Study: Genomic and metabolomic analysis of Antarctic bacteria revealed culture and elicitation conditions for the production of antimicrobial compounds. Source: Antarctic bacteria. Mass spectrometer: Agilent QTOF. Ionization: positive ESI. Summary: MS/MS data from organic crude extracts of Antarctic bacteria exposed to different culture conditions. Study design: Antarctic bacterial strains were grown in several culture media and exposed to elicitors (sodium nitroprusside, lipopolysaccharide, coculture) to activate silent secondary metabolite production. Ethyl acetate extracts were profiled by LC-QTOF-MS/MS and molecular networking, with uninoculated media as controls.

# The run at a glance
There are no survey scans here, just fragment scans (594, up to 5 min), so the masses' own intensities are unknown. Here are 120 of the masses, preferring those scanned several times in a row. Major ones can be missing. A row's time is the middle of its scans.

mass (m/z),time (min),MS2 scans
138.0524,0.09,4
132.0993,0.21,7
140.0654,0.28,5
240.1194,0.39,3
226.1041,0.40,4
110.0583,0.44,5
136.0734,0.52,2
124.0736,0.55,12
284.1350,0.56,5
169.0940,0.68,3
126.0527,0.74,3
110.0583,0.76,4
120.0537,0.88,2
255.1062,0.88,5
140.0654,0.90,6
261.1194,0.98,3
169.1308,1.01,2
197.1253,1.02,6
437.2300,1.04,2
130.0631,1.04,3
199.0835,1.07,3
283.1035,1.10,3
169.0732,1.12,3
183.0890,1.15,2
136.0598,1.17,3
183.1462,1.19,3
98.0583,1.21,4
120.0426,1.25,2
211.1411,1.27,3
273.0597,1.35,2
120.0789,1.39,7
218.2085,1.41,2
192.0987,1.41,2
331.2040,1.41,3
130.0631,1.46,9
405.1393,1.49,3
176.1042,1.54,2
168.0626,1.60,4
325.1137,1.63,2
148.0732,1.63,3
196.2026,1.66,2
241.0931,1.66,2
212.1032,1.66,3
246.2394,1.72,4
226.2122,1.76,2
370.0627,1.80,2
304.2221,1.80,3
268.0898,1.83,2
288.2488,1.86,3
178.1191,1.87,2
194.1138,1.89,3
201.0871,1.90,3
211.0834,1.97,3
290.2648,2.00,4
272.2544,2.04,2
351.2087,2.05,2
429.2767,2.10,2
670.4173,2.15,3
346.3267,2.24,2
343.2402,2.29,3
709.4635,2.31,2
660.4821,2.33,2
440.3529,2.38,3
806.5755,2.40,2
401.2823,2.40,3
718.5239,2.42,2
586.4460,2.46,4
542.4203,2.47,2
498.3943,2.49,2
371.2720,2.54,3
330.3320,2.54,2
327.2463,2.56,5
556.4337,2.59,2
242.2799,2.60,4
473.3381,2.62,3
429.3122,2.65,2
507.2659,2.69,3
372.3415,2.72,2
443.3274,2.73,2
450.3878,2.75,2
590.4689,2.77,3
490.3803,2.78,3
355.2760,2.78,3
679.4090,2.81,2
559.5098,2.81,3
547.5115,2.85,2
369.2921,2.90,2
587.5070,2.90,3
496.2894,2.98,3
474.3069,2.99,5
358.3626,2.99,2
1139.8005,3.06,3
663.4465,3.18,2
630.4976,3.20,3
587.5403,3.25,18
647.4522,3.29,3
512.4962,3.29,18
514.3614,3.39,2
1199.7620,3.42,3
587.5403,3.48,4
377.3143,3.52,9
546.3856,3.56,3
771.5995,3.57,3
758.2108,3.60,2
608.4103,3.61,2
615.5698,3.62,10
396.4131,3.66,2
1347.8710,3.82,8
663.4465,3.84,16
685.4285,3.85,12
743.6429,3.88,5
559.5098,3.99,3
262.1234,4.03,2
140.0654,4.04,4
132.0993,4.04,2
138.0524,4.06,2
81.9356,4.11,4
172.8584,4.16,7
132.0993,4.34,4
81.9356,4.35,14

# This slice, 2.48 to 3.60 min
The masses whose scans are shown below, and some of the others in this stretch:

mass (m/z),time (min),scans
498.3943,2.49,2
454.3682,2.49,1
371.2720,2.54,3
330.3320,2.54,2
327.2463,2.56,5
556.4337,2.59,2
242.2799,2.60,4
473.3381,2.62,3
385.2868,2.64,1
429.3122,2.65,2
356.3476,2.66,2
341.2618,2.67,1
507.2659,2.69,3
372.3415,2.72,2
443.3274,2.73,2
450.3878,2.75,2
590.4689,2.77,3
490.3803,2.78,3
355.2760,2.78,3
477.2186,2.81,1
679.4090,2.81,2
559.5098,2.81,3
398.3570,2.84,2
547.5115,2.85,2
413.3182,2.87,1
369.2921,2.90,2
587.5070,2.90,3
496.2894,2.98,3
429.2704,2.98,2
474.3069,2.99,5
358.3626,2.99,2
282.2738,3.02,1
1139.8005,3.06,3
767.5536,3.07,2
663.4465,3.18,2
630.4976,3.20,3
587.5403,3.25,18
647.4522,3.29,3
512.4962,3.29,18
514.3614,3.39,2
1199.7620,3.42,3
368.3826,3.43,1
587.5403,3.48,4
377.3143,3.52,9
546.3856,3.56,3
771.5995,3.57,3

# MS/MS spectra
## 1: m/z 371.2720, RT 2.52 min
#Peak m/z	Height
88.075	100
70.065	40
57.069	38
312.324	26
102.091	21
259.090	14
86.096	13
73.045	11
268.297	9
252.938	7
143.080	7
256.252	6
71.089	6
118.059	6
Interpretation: Low-mass fragments fit 88.075 C4H10NO+, 86.096 C5H12N+, 70.065 C4H8N+, 57.069 C4H9+. Candidate ion formulas, none certain: C20H39N2O2S+ 0.13.

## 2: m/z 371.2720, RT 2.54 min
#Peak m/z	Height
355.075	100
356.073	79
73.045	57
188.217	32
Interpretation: Composition C19H40NaO5+; not identified further. This ion alone may not settle the call.

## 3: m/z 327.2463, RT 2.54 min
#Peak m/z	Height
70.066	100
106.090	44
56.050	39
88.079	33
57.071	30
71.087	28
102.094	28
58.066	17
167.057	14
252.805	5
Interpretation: Low-mass fragments fit 70.066 C4H8N+, 58.066 C3H8N+, 57.071 C4H9+, 56.050 C3H6N+.

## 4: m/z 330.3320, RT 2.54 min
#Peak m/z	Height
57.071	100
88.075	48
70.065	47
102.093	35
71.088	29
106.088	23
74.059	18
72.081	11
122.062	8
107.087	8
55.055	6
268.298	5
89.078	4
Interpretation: Tentatively 2-[hexadecyl(2-hydroxyethyl)amino]ethanol, CCCCCCCCCCCCCCCCN(CCO)CCO or a related isomer (C20H43NO2, [M+H]+).
Peak formulas, by exact mass:
  55.055: C4H7+
  57.071: C4H9+
  70.065: C4H8N+
  72.081: C4H10N+
  74.059: C3H8NO+
  88.075: C4H10NO+
  268.298: C18H38N+ (loss of C2H6O2)

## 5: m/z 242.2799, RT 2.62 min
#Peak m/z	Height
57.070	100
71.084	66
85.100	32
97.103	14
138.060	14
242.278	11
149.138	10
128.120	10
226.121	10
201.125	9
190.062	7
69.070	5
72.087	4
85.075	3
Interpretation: Low-mass fragments fit 71.084 C5H11+.

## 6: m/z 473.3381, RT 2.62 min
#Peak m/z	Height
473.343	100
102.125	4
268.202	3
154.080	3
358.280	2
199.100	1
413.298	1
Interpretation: Best ion formula, uncertain: C24H50NaO7+. This ion alone may not settle the call.

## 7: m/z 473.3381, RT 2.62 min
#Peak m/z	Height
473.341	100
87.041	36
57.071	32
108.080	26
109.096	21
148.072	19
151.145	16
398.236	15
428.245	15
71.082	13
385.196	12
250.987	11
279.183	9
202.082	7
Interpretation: Best ion formula, uncertain: C24H50NaO7+. This ion alone may not settle the call.

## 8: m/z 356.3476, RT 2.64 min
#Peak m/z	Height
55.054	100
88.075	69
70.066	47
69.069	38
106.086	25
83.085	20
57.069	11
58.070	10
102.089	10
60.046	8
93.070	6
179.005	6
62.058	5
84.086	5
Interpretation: Tentatively n-oleyldiethanolamine, CCCCCCCCC=CCCCCCCCCN(CCO)CCO or a related isomer (C22H45NO2, [M+H]+).
Peak formulas, by exact mass:
  55.054: C4H7+
  57.069: C4H9+
  60.046: C2H6NO+
  62.058: C2H8NO+
  69.069: C5H9+
  70.066: C4H8N+
  83.085: C6H11+
  88.075: C4H10NO+
  93.070: C7H9+
  102.089: C5H12NO+
  106.086: C4H12NO2+

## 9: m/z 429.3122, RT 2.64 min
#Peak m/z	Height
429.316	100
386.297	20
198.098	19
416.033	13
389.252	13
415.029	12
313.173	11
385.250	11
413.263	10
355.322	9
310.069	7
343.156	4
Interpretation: Best ion formula, uncertain: C22H46NaO6+. This ion alone may not settle the call.

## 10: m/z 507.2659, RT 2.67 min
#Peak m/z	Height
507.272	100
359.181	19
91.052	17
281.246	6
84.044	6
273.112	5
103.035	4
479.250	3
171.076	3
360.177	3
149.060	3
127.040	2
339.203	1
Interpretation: [M+Na]+ of C29H40O6, probably CCCc1ccc(C2OC(C(O)CO)C3OC(c4ccc(CCC)cc4)OC(CCC)C3O2)cc1. A better scan would help confirm this.
Chance of each structure for C29H40O6 [M+Na]+:
  73% CCCc1ccc(C2OC(C(O)CO)C3OC(c4ccc(CCC)cc4)OC(CCC)C3O2)cc1
  27% other
Peak formulas, by exact mass:
  149.060: C9H9O2+
  171.076: C10H12NaO+
  273.112: C16H17O4+
  507.272: precursor

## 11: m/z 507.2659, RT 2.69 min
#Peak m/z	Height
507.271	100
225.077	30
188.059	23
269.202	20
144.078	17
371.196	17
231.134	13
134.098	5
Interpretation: Best ion formula, uncertain: C29H40NaO6+. A better scan would help confirm this.
Peak formulas, by exact mass:
  231.134: C13H20NaO2+
  507.271: precursor

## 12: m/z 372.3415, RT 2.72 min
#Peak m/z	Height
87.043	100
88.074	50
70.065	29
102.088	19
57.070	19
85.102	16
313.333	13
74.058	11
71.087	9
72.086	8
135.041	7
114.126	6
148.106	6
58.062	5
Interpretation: Low-mass fragments fit 148.106 C5H14N3O2+, 114.126 C7H16N+, 88.074 C4H10NO+, 87.043 C4H7O2+, 85.102 C6H13+, 70.065 C4H8N+, 57.070 C4H9+.

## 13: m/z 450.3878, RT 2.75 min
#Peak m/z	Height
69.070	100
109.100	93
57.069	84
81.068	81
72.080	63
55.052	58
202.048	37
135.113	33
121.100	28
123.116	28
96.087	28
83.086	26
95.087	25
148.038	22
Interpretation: Low-mass fragments fit 95.087 C7H11+, 83.086 C6H11+, 72.080 C4H10N+, 69.070 C5H9+, 57.069 C4H9+, 55.052 C4H7+. Candidate ion formulas, none certain: C28H52NO3+ 0.16.

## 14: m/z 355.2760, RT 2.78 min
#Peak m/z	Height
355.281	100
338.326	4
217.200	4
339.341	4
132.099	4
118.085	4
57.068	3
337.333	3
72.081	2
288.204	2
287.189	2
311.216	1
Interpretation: Likely siloxane background ion. A better scan would help confirm this.

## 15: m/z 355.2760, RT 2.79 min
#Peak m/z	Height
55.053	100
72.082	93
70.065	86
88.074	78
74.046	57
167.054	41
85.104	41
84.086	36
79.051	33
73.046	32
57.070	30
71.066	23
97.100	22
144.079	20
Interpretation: Likely siloxane background ion. A better scan would help confirm this.

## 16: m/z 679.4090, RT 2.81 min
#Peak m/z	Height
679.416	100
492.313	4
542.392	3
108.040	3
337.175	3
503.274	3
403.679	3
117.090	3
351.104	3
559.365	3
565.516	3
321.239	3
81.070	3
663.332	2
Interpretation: Best ion formula, uncertain: C39H60NaO8+. This ion alone may not settle the call.
Peak formulas, by exact mass:
  81.070: C6H9+
  117.090: C6H13O2+
  337.175: C20H26NaO3+
  503.274: C30H40NaO5+
  559.365: C33H51O7+
  679.416: precursor

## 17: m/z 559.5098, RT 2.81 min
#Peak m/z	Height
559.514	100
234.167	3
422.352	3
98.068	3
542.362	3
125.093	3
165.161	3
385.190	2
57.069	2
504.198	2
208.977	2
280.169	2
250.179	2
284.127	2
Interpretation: Best ion formula, uncertain: C34H68N2NaO2+. This ion alone may not settle the call.

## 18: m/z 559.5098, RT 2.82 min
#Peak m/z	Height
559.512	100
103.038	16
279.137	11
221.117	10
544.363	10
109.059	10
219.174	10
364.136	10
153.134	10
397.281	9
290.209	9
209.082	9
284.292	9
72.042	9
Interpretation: Best ion formula, uncertain: C34H68N2NaO2+. This ion alone may not settle the call.

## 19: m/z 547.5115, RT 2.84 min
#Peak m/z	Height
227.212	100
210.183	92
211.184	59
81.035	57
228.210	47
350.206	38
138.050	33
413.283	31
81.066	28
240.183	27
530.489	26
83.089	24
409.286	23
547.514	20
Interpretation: Precursor loses NH3 to 530.489.

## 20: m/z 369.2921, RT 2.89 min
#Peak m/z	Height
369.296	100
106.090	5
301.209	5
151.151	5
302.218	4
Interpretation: Likely siloxane background ion. A better scan would help confirm this.

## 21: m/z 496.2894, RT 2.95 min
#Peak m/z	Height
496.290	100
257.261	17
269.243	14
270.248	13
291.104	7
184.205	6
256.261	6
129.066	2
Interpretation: Best ion formula, uncertain: C28H44NNaO3P+. This ion alone may not settle the call.

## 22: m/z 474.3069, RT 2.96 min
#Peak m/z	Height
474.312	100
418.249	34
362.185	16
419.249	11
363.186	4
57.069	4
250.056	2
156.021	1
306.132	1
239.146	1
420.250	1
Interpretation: Best ion formula, uncertain: C28H45NO3P+.
Chance of each structure for C28H44NO3P [M+H]+:
  13% CC(C)(C)c1ccc(OP(N)(=O)Oc2ccc(C(C)(C)C)cc2C(C)(C)C)c(C(C)(C)C)c1 (in silico)
  87% other
Peak formulas, by exact mass:
  57.069: C4H9+
  362.185: C20H29NO3P+
  418.249: C24H37NO3P+ (loss of C4H8)
  474.312: precursor

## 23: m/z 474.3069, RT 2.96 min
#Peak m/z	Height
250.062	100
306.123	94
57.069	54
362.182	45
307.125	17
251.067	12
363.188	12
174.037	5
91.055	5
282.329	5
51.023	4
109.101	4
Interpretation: Likely formula C28H44NO3P ([M+H]+, ion C28H45NO3P+).
Chance of each structure for C28H44NO3P [M+H]+:
  18% CC(C)(C)c1ccc(OP(N)(=O)Oc2ccc(C(C)(C)C)cc2C(C)(C)C)c(C(C)(C)C)c1 (in silico)
  82% other
Peak formulas, by exact mass:
  57.069: C4H9+
  91.055: C7H7+
  306.123: C16H21NO3P+

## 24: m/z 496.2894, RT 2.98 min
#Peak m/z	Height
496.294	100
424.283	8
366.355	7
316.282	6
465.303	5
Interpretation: Appears at about the same time as scan 23, and together they fit one molecule, C28H44NO3P, as [M+H]+ there and [M+Na]+ here. So this ion is probably C28H44NNaO3P+.

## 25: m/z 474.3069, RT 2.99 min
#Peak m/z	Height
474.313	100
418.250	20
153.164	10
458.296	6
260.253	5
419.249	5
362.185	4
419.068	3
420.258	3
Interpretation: Likely formula C28H44NO3P ([M+H]+, ion C28H45NO3P+). A better scan would help confirm this.
Chance of each structure for C28H44NO3P [M+H]+:
  13% CC(C)(C)c1ccc(OP(N)(=O)Oc2ccc(C(C)(C)C)cc2C(C)(C)C)c(C(C)(C)C)c1 (in silico)
  87% other
Peak formulas, by exact mass:
  153.164: C11H21+
  362.185: C20H29NO3P+
  418.250: C24H37NO3P+ (loss of C4H8)
  474.313: precursor

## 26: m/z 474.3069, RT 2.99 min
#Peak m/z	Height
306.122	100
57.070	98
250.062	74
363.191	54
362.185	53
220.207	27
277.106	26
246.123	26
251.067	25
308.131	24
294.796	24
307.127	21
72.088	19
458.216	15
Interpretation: Likely formula C28H44NO3P ([M+H]+, ion C28H45NO3P+).
Chance of each structure for C28H44NO3P [M+H]+:
  18% CC(C)(C)c1ccc(OP(N)(=O)Oc2ccc(C(C)(C)C)cc2C(C)(C)C)c(C(C)(C)C)c1 (in silico)
  82% other
Peak formulas, by exact mass:
  57.070: C4H9+
  220.207: C15H26N+
  246.123: C11H21NO3P+
  306.122: C16H21NO3P+
  362.185: C20H29NO3P+

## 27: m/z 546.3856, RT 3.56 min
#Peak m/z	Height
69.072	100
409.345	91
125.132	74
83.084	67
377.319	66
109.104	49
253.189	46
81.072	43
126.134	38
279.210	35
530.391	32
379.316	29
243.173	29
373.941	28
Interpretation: Low-mass fragments fit 125.132 C9H17+, 83.084 C6H11+.

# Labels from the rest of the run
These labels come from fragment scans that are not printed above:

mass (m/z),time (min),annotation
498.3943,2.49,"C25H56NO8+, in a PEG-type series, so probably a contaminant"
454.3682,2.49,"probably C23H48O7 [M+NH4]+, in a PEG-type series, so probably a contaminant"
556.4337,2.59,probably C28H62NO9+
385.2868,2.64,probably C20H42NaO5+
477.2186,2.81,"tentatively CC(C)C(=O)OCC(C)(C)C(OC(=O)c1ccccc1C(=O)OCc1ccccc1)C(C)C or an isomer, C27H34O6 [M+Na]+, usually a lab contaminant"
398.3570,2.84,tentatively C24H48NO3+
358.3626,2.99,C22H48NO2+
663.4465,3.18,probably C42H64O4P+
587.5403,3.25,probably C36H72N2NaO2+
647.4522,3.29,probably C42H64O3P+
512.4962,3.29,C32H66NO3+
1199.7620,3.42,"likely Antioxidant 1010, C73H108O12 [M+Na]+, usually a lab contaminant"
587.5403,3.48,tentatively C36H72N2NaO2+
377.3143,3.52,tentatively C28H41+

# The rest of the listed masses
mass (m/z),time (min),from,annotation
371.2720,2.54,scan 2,probably C19H40NaO5+
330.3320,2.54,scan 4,"tentatively 2-[hexadecyl(2-hydroxyethyl)amino]ethanol or an isomer, C20H43NO2 [M+H]+, usually a lab contaminant"
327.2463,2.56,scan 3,no label
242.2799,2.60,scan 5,no label
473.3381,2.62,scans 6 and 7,tentatively C24H50NaO7+
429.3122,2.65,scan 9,tentatively C22H46NaO6+
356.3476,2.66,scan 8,"tentatively n-oleyldiethanolamine or an isomer, C22H45NO2 [M+H]+, usually a lab contaminant"
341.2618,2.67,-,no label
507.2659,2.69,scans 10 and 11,"likely CCCc1ccc(C2OC(C(O)CO)C3OC(c4ccc(CCC)cc4)OC(CCC)C3O2)cc1, C29H40O6 [M+Na]+"
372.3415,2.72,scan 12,no label
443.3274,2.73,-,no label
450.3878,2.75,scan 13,no label
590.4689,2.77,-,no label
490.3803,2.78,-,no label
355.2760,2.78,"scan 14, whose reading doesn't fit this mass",no label
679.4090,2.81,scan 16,tentatively C39H60NaO8+
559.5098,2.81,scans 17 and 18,tentatively C34H68N2NaO2+
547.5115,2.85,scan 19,no label
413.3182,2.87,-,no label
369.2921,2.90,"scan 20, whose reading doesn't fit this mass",no label
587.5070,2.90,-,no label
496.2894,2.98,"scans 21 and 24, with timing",probably [M+Na]+ of the molecule that gives 474.3069 (C28H44NO3P)
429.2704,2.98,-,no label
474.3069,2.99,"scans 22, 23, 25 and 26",probably C28H44NO3P [M+H]+
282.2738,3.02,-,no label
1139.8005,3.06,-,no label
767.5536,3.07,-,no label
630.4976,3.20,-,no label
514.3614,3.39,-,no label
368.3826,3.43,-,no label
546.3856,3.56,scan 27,no label
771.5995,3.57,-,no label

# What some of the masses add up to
- At 2.99 min, 2 masses probably come from one molecule, C28H44NO3P: 474.3069 [M+H]+ and 496.2894 [M+Na]+.